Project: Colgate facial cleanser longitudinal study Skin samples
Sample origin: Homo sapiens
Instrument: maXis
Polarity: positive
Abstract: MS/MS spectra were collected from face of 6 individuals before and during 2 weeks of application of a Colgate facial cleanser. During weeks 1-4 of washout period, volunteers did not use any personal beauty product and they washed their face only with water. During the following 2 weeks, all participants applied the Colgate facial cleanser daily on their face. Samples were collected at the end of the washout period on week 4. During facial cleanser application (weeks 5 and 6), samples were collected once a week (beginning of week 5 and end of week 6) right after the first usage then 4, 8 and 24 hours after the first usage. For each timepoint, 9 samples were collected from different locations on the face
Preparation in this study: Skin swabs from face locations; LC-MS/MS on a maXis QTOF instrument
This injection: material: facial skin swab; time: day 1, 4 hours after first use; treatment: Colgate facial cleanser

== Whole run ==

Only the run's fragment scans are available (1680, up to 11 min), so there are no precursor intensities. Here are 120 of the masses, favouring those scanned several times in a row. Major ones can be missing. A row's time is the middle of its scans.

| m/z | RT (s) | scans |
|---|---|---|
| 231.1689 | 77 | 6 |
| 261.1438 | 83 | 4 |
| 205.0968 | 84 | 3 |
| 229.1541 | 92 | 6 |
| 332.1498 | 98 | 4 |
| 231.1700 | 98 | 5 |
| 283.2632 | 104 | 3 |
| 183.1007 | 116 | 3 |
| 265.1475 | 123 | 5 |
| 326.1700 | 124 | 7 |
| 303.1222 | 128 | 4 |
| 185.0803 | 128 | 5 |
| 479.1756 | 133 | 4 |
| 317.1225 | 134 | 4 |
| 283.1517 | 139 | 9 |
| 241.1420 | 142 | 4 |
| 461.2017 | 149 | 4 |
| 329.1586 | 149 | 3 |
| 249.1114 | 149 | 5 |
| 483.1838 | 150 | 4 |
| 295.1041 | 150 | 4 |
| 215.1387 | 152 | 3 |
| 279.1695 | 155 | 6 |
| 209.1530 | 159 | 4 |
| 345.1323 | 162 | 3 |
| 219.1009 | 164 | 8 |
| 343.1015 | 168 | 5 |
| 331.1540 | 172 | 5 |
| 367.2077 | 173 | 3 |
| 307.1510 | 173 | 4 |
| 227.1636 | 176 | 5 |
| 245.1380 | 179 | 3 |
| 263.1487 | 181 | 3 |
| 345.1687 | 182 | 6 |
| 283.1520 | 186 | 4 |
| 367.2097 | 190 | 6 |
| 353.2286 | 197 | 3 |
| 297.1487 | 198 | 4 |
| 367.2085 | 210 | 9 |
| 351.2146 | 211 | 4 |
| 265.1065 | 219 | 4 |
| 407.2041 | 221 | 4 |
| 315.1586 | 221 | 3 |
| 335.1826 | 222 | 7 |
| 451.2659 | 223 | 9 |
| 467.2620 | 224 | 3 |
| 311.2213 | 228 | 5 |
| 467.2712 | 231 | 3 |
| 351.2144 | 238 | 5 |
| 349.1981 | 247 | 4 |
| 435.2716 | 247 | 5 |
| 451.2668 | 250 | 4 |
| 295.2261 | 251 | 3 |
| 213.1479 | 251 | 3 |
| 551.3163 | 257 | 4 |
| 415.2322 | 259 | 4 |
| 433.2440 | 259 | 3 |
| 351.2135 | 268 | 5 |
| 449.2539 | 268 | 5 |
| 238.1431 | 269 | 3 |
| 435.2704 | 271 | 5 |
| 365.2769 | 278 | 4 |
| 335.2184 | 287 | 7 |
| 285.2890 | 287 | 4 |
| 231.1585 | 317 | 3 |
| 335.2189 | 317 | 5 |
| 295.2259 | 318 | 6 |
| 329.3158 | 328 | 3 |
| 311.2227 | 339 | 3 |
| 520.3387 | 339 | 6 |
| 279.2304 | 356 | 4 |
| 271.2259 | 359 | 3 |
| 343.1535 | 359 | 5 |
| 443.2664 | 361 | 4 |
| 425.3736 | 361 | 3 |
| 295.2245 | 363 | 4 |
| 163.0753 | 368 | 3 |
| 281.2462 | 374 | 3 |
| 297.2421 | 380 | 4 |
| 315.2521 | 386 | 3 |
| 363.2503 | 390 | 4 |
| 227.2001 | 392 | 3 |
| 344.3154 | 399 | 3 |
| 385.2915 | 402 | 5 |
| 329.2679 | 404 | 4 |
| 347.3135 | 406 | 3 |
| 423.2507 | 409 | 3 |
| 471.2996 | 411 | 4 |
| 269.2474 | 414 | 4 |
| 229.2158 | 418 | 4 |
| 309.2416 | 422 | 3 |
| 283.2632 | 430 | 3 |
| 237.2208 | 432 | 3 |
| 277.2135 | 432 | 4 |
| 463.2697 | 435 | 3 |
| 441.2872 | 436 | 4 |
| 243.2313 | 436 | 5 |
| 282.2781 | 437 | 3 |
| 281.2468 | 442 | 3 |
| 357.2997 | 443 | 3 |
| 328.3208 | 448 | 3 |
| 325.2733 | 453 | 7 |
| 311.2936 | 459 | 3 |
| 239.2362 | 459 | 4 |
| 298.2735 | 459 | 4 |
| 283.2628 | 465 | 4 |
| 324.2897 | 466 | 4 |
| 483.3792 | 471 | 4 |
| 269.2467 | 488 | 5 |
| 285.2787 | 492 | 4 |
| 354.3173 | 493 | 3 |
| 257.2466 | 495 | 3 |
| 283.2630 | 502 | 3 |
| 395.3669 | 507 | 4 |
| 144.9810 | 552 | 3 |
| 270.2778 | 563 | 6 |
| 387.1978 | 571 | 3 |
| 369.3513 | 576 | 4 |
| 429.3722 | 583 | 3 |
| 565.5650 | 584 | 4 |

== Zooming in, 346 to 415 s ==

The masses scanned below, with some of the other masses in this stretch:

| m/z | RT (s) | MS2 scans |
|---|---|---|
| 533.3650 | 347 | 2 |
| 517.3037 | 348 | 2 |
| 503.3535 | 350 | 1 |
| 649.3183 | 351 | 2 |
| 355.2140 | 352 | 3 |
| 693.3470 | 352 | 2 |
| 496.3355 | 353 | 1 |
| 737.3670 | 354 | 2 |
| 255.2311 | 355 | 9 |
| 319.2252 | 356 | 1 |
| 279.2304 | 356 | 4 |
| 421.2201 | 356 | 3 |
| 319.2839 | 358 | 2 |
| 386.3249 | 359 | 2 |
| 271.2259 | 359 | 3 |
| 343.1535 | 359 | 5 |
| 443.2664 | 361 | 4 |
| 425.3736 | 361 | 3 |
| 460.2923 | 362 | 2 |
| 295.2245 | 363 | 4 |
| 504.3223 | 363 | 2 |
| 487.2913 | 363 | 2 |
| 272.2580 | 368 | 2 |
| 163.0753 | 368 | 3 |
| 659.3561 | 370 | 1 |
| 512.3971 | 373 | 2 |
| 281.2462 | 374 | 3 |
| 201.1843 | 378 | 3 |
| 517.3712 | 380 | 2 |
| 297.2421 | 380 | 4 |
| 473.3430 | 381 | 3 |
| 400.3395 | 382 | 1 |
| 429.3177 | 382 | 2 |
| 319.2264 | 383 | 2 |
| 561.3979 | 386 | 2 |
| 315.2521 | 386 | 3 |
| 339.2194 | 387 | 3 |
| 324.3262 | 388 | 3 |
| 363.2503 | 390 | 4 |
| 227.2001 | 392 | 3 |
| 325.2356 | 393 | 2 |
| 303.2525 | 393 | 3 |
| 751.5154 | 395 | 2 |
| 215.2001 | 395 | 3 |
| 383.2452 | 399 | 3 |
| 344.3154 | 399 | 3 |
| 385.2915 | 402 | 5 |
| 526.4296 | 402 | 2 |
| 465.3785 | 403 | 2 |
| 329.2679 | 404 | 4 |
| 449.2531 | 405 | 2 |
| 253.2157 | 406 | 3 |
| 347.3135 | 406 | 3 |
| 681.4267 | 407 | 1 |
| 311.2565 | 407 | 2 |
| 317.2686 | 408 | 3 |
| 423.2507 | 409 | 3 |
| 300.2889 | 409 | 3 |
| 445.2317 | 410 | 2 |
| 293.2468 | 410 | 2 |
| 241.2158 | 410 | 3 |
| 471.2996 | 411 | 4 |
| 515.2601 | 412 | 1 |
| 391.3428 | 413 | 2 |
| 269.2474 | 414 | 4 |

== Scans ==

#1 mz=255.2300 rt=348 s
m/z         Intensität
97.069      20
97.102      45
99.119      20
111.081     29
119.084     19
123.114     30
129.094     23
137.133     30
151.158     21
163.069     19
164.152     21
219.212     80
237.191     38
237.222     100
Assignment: Ranked ion formulas (unconfirmed): C16H31O2+, score 0.84. If C16H31O2+: assigned product ions: 237.222 C16H29O+, 219.212 C16H27+, 137.133 C10H17+, 111.081 C7H11O+, 97.102 C7H13+. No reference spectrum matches.

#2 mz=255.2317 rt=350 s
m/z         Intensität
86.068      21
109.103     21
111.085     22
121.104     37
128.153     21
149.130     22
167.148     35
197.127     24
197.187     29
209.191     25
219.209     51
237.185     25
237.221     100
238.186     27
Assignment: Ion C16H31O2+, likely [M+H]+ of C16H30O2; structure open. Much of the strong signal is not assigned to this ion.

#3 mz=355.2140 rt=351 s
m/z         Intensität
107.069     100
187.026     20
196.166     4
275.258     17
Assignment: Ion formula probably C16H35O6S+. This scan alone may not settle the call. Confidence 0.69.
Peaks: m/z 107.069 C4H11O3+; m/z 187.026 C4H11O6S+; m/z 275.258 C16H35O3+
Possible structures for C16H34O6S [M+H]+ (probability): 2-(2-dodecoxyethoxy)ethyl hydrogen sulfate, CCCCCCCCCCCCOCCOCCOS(=O)(=O)O: 24%; dodecyl 2-(2-hydroxyethoxy)ethyl sulfate, CCCCCCCCCCCCOS(=O)(=O)OCCOCCO: 9%; something else: 67%

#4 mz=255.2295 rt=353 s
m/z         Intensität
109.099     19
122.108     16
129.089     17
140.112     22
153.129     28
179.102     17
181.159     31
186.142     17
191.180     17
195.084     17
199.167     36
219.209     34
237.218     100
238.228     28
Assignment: Composition C16H31O2+; not identified further. This scan alone may not settle the call.

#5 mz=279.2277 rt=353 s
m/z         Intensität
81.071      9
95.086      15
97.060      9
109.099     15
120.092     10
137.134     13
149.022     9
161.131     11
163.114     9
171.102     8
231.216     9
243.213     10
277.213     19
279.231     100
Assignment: Formula: undetermined. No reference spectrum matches.

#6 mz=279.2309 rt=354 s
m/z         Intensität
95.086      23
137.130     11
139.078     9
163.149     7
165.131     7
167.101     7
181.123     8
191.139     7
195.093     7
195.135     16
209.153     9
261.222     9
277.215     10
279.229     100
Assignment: Likely the lipid FA 18:3 (C18H30O2, [M+H]+).

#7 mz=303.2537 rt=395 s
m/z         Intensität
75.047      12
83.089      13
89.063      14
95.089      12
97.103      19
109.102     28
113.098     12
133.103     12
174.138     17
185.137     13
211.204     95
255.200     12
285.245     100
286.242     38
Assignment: Composition C17H35O4+; not identified further. This scan alone may not settle the call.

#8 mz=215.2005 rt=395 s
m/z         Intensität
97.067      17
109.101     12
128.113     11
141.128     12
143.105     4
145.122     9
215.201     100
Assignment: Ion C13H27O2+, likely [M+H]+ of C13H26O2; structure open. Confidence 0.91.
Peaks: m/z 109.101 C8H13+; m/z 141.128 C9H17O+; m/z 143.105 C8H15O2+; m/z 145.122 C8H17O2+; m/z 215.201 precursor
Possible structures for C13H26O2 [M+H]+ (probability): Pentyl octanoate, CCCCCCCC(=O)OCCCCC: 32%; 2-methylbutyl octanoate, CCCCCCCC(=O)OCC(C)CC: 8%; something else: 60%

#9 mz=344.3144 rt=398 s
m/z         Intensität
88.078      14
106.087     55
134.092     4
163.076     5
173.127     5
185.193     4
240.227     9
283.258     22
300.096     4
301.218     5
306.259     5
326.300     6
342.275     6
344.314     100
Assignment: Composition C20H42NO3+; not identified further. This scan alone may not settle the call.

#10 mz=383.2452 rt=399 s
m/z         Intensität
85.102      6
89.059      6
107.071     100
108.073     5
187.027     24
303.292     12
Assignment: Tentatively 2-(2-tetradecoxyethoxy)ethyl hydrogen sulfate, CCCCCCCCCCCCCCOCCOCCOS(=O)(=O)O or a related isomer (C18H38O6S, [M+H]+). Confidence 0.60. Likely class: Organic sulfuric acids and derivatives. This scan alone may not settle the call.
Peaks: m/z 85.102 C6H13+; m/z 89.059 C4H9O2+; m/z 107.071 C4H11O3+; m/z 187.027 C4H11O6S+

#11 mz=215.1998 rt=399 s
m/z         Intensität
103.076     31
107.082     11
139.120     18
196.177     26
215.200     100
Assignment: Ion C13H27O2+, likely [M+H]+ of C13H26O2; structure open.

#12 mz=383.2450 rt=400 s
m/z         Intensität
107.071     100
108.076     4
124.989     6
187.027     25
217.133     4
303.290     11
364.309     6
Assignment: [M+H]+ of C18H38O6S; probably 2-(2-tetradecoxyethoxy)ethyl hydrogen sulfate, CCCCCCCCCCCCCCOCCOCCOS(=O)(=O)O or a near isomer. Confidence 0.72. Likely class: Organic sulfuric acids and derivatives.
Peaks: m/z 107.071 C4H11O3+; m/z 124.989 C2H5O4S+; m/z 187.027 C4H11O6S+; m/z 303.290 C18H39O3+

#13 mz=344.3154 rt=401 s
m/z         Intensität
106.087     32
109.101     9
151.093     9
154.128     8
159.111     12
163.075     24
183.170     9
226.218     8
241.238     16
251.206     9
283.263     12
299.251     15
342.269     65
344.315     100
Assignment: Ion formula probably C20H42NO3+.

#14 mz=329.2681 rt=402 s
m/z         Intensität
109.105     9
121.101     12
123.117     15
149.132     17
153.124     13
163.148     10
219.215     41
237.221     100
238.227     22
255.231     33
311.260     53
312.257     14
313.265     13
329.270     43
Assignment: Tentatively the lipid MG 16:1 (C19H36O4, [M+H]+). Confidence 0.58.
Peaks: m/z 121.101 C9H13+; m/z 123.117 C9H15+; m/z 149.132 C11H17+; m/z 163.148 C12H19+; m/z 237.221 C16H29O+; m/z 255.231 C16H31O2+; m/z 329.270 precursor

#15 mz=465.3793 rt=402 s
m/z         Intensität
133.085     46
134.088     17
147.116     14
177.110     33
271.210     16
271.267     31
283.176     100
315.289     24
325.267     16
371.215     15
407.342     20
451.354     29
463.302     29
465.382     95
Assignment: Ion formula probably C25H53O7+.

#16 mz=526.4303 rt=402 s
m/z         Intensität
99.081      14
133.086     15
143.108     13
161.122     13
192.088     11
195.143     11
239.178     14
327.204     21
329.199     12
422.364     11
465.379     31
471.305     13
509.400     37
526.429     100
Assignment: Ion formula probably C27H60NO8+. Another ion of the same compound would help confirm this.

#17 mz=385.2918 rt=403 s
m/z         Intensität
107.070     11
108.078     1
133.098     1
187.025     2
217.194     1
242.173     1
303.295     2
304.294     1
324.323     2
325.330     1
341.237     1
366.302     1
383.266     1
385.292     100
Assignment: Tentatively 3,6,9,12-Tetraoxatetracosan-1-ol, CCCCCCCCCCCCOCCOCCOCCOCCO or a related isomer (C20H42O5, [M+Na]+). Another ion of the same compound would help confirm this. Confidence 0.60.
Peaks: m/z 107.070 C4H11O3+; m/z 385.292 precursor

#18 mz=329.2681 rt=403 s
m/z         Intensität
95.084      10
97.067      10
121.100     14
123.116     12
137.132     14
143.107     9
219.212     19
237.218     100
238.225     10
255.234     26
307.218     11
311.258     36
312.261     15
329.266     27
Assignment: Composition C19H37O4+; not identified further. This scan alone may not settle the call.

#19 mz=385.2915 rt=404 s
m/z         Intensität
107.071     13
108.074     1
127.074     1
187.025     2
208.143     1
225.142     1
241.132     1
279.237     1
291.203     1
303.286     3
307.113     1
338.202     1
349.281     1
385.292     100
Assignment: Tentatively 3,6,9,12-Tetraoxatetracosan-1-ol, CCCCCCCCCCCCOCCOCCOCCOCCO or a related isomer (C20H42O5, [M+Na]+). Confidence 0.69. Likely class: Organooxygen compounds. Another ion of the same compound would help confirm this.
Peaks: m/z 107.071 C4H11O3+; m/z 385.292 precursor

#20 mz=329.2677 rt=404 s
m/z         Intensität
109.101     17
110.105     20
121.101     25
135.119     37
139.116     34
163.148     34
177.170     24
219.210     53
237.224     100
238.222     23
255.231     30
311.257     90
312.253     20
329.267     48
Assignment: Composition C19H37O4+; not identified further.

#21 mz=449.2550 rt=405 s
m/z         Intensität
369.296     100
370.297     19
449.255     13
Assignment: [M+Na]+ of C20H42O7S; probably 2-[2-(2-tetradecoxyethoxy)ethoxy]ethyl hydrogen sulfate, CCCCCCCCCCCCCCOCCOCCOCCOS(=O)(=O)O or a near isomer. Confidence 0.79. Likely class: Organic sulfuric acids and derivatives.
Peaks: m/z 369.296 C20H42NaO4+; m/z 449.255 precursor

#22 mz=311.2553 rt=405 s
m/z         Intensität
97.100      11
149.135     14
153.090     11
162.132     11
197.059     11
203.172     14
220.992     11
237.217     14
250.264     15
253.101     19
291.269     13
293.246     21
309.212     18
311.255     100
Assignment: Ion formula probably C19H35O3+. This scan alone may not settle the call.

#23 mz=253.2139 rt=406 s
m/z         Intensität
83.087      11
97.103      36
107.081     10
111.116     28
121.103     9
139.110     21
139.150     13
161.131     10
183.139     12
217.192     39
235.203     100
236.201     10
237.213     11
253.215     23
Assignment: Composition C16H29O2+; not identified further. This scan alone may not settle the call.

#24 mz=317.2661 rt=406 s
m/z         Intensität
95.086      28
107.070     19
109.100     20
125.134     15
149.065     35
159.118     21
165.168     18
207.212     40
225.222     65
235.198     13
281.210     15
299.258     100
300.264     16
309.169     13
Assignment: Ion C18H37O4+, likely [M+H]+ of C18H36O4; structure open. Confidence 0.81.
Peaks: m/z 95.086 C7H11+; m/z 107.070 C4H11O3+; m/z 109.100 C8H13+; m/z 225.222 C15H29O+; m/z 299.258 C18H35O3+

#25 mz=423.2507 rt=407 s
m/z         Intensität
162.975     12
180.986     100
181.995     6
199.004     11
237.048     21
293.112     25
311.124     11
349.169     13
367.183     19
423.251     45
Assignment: Ion formula probably C20H40O7P+. This scan alone may not settle the call. Much of the strong signal is not assigned to this ion.

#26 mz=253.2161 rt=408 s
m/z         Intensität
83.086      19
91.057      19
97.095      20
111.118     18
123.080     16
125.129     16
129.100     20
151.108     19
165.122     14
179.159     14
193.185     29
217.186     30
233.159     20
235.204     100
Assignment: Ion C16H29O2+, likely [M+H]+ of C16H28O2; structure open. Much of the strong signal is not assigned to this ion.

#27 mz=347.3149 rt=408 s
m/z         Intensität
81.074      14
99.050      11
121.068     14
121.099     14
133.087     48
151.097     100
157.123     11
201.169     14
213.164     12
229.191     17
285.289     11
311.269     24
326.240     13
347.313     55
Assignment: Ion formula probably C20H43O4+. Confidence 0.69.
Peaks: m/z 151.097 C6H15O4+; m/z 157.123 C9H17O2+; m/z 347.313 precursor
Possible structures for C20H42O4 [M+H]+ (probability): 2-[2-(2-tetradecoxyethoxy)ethoxy]ethanol, CCCCCCCCCCCCCCOCCOCCOCCO: 29%; 2-[2-(2-tetradecan-2-yloxyethoxy)ethoxy]ethanol, CCCCCCCCCCCCC(C)OCCOCCOCCO: 5%; 1-(3-hydroxypropoxy)-3-tetradecoxypropan-2-ol, CCCCCCCCCCCCCCOCC(O)COCCCO: 4%; 2-[2-(2-tetradecan-7-yloxyethoxy)ethoxy]ethanol, CCCCCCCC(CCCCCC)OCCOCCOCCO: 3%; something else: 59%

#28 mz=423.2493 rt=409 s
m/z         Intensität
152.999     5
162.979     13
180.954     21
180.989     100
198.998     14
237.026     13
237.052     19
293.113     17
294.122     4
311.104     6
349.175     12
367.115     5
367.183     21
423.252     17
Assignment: [M+H]+ of C20H39O7P, probably dibutyl 2-dibutoxyphosphorylbutanedioate, CCCCOC(=O)CC(C(=O)OCCCC)P(=O)(OCCCC)OCCCC. Confidence 0.72.
Peaks: m/z 162.979 C4H4O5P+; m/z 180.989 C4H6O6P+; m/z 237.052 C8H14O6P+; m/z 293.113 C12H22O6P+; m/z 349.175 C16H30O6P+; m/z 423.252 precursor
Possible structures for C20H39O7P [M+H]+ (probability): dibutyl 2-dibutoxyphosphorylbutanedioate, CCCCOC(=O)CC(C(=O)OCCCC)P(=O)(OCCCC)OCCCC: 72%; something else: 28%

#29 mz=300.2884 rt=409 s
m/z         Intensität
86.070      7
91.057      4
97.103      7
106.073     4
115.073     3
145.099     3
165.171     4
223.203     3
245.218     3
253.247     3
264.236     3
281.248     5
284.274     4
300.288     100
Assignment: Ion formula probably C18H38NO2+.

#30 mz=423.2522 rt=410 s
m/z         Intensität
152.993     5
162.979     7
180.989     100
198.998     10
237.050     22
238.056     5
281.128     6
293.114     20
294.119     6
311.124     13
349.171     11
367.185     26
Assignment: [M+H]+ of C20H39O7P, probably dibutyl 2-dibutoxyphosphorylbutanedioate, CCCCOC(=O)CC(C(=O)OCCCC)P(=O)(OCCCC)OCCCC. Confidence 0.74.
Peaks: m/z 152.993 C3H6O5P+; m/z 162.979 C4H4O5P+; m/z 180.989 C4H6O6P+; m/z 293.114 C12H22O6P+; m/z 311.124 C12H24O7P+; m/z 367.185 C16H32O7P+
Possible structures for C20H39O7P [M+H]+ (probability): dibutyl 2-dibutoxyphosphorylbutanedioate, CCCCOC(=O)CC(C(=O)OCCCC)P(=O)(OCCCC)OCCCC: 74%; something else: 26%

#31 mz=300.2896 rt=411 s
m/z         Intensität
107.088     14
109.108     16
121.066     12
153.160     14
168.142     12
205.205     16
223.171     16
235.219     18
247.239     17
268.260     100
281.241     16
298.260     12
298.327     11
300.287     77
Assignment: Ion formula probably C18H38NO2+. Much of the strong signal is not assigned to this ion.

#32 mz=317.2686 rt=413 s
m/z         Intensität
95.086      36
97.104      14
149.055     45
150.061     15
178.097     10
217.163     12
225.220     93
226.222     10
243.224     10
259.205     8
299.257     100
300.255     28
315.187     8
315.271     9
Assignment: Ion C18H37O4+, likely [M+H]+ of C18H36O4; structure open. This scan alone may not settle the call. Confidence 0.87.
Peaks: m/z 95.086 C7H11+; m/z 225.220 C15H29O+; m/z 299.257 C18H35O3+

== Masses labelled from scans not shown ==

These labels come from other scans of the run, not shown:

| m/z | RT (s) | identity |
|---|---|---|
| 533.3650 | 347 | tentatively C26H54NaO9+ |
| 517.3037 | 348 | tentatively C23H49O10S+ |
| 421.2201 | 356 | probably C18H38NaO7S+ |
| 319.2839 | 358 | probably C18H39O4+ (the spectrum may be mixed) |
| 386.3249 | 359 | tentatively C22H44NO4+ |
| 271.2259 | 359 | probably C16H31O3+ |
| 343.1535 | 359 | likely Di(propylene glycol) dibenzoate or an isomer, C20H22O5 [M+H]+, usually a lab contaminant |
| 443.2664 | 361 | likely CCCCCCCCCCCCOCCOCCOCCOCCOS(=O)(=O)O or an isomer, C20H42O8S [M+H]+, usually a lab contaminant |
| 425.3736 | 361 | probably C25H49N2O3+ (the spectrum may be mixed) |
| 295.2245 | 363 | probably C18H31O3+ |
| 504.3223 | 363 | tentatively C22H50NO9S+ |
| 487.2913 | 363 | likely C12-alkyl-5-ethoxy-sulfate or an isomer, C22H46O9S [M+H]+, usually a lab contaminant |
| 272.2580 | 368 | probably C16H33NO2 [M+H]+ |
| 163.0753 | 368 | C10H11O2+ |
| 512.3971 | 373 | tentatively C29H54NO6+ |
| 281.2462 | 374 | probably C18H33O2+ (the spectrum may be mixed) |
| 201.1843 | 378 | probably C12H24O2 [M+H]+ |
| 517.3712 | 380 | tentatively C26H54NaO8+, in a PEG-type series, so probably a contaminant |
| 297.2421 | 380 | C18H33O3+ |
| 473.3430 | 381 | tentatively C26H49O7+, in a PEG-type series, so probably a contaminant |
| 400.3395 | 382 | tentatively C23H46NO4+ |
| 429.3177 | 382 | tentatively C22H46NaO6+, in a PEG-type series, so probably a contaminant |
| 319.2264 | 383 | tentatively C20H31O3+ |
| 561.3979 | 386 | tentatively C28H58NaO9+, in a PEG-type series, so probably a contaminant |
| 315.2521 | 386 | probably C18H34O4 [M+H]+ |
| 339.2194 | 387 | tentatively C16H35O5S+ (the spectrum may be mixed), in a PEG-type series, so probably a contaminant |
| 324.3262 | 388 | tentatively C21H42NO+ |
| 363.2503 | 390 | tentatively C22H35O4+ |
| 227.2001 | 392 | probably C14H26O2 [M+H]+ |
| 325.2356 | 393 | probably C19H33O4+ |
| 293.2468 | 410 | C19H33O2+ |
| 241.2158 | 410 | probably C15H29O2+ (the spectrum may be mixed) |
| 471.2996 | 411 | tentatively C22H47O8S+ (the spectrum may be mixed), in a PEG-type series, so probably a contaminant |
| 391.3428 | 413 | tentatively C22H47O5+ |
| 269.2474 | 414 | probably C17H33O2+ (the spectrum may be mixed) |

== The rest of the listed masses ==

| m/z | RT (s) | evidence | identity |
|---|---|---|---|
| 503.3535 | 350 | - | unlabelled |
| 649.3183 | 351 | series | likely a PEG-type polymer or detergent, one of a series with steps of C2H4O |
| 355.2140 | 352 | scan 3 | tentatively C16H35O6S+ |
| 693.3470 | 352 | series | likely a PEG-type polymer or detergent, one of a series with steps of C2H4O |
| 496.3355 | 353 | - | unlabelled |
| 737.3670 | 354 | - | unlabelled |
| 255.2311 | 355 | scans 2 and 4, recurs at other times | probably C16H30O2 [M+H]+ (the spectrum may be mixed) (perhaps background, or a peak's tail) |
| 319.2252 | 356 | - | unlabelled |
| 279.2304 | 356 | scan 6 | likely FA 18:3, C18H30O2 [M+H]+ |
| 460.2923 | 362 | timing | probably [M+NH4]+ of the molecule that gives 443.2664 (likely CCCCCCCCCCCCOCCOCCOCCOCCOS(=O)(=O)O or an isomer), usually a lab contaminant |
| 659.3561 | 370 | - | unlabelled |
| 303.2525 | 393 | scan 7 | probably C17H35O4+ |
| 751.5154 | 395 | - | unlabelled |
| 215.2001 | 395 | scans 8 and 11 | probably C13H26O2 [M+H]+ |
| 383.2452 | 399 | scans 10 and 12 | likely 2-(2-tetradecoxyethoxy)ethyl hydrogen sulfate or an isomer, C18H38O6S [M+H]+, usually a lab contaminant |
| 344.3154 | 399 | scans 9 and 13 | probably C20H42NO3+ |
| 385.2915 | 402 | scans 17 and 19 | tentatively 3,6,9,12-Tetraoxatetracosan-1-ol or an isomer, C20H42O5 [M+Na]+, usually a lab contaminant |
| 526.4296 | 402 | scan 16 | tentatively C27H60NO8+ |
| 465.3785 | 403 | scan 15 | tentatively C25H53O7+ |
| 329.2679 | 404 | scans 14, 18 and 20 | tentatively MG 16:1, C19H36O4 [M+H]+ |
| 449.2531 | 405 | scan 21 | likely 2-[2-(2-tetradecoxyethoxy)ethoxy]ethyl hydrogen sulfate or an isomer, C20H42O7S [M+Na]+, usually a lab contaminant |
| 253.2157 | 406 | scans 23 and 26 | probably C16H28O2 [M+H]+ (the spectrum may be mixed) |
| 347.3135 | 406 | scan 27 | tentatively C20H43O4+ |
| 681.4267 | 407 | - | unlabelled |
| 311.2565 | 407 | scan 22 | tentatively C19H35O3+ |
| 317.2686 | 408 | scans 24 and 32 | probably C18H36O4 [M+H]+ |
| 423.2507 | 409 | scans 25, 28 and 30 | likely dibutyl 2-dibutoxyphosphorylbutanedioate, C20H39O7P [M+H]+, usually a lab contaminant |
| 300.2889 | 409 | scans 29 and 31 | tentatively C18H38NO2+ |
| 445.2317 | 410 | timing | probably [M+Na]+ of the molecule that gives 423.2507 (likely dibutyl 2-dibutoxyphosphorylbutanedioate), usually a lab contaminant |
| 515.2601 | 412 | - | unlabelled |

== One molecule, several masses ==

- At 361 s, 2 masses probably come from one molecule, likely CCCCCCCCCCCCOCCOCCOCCOCCOS(=O)(=O)O or an isomer (C20H42O8S), usually a lab contaminant: 443.2664 [M+H]+ and 460.2923 [M+NH4]+.
- At 409 s, 2 masses probably come from one molecule, likely dibutyl 2-dibutoxyphosphorylbutanedioate (C20H39O7P), usually a lab contaminant: 423.2507 [M+H]+ and 445.2317 [M+Na]+.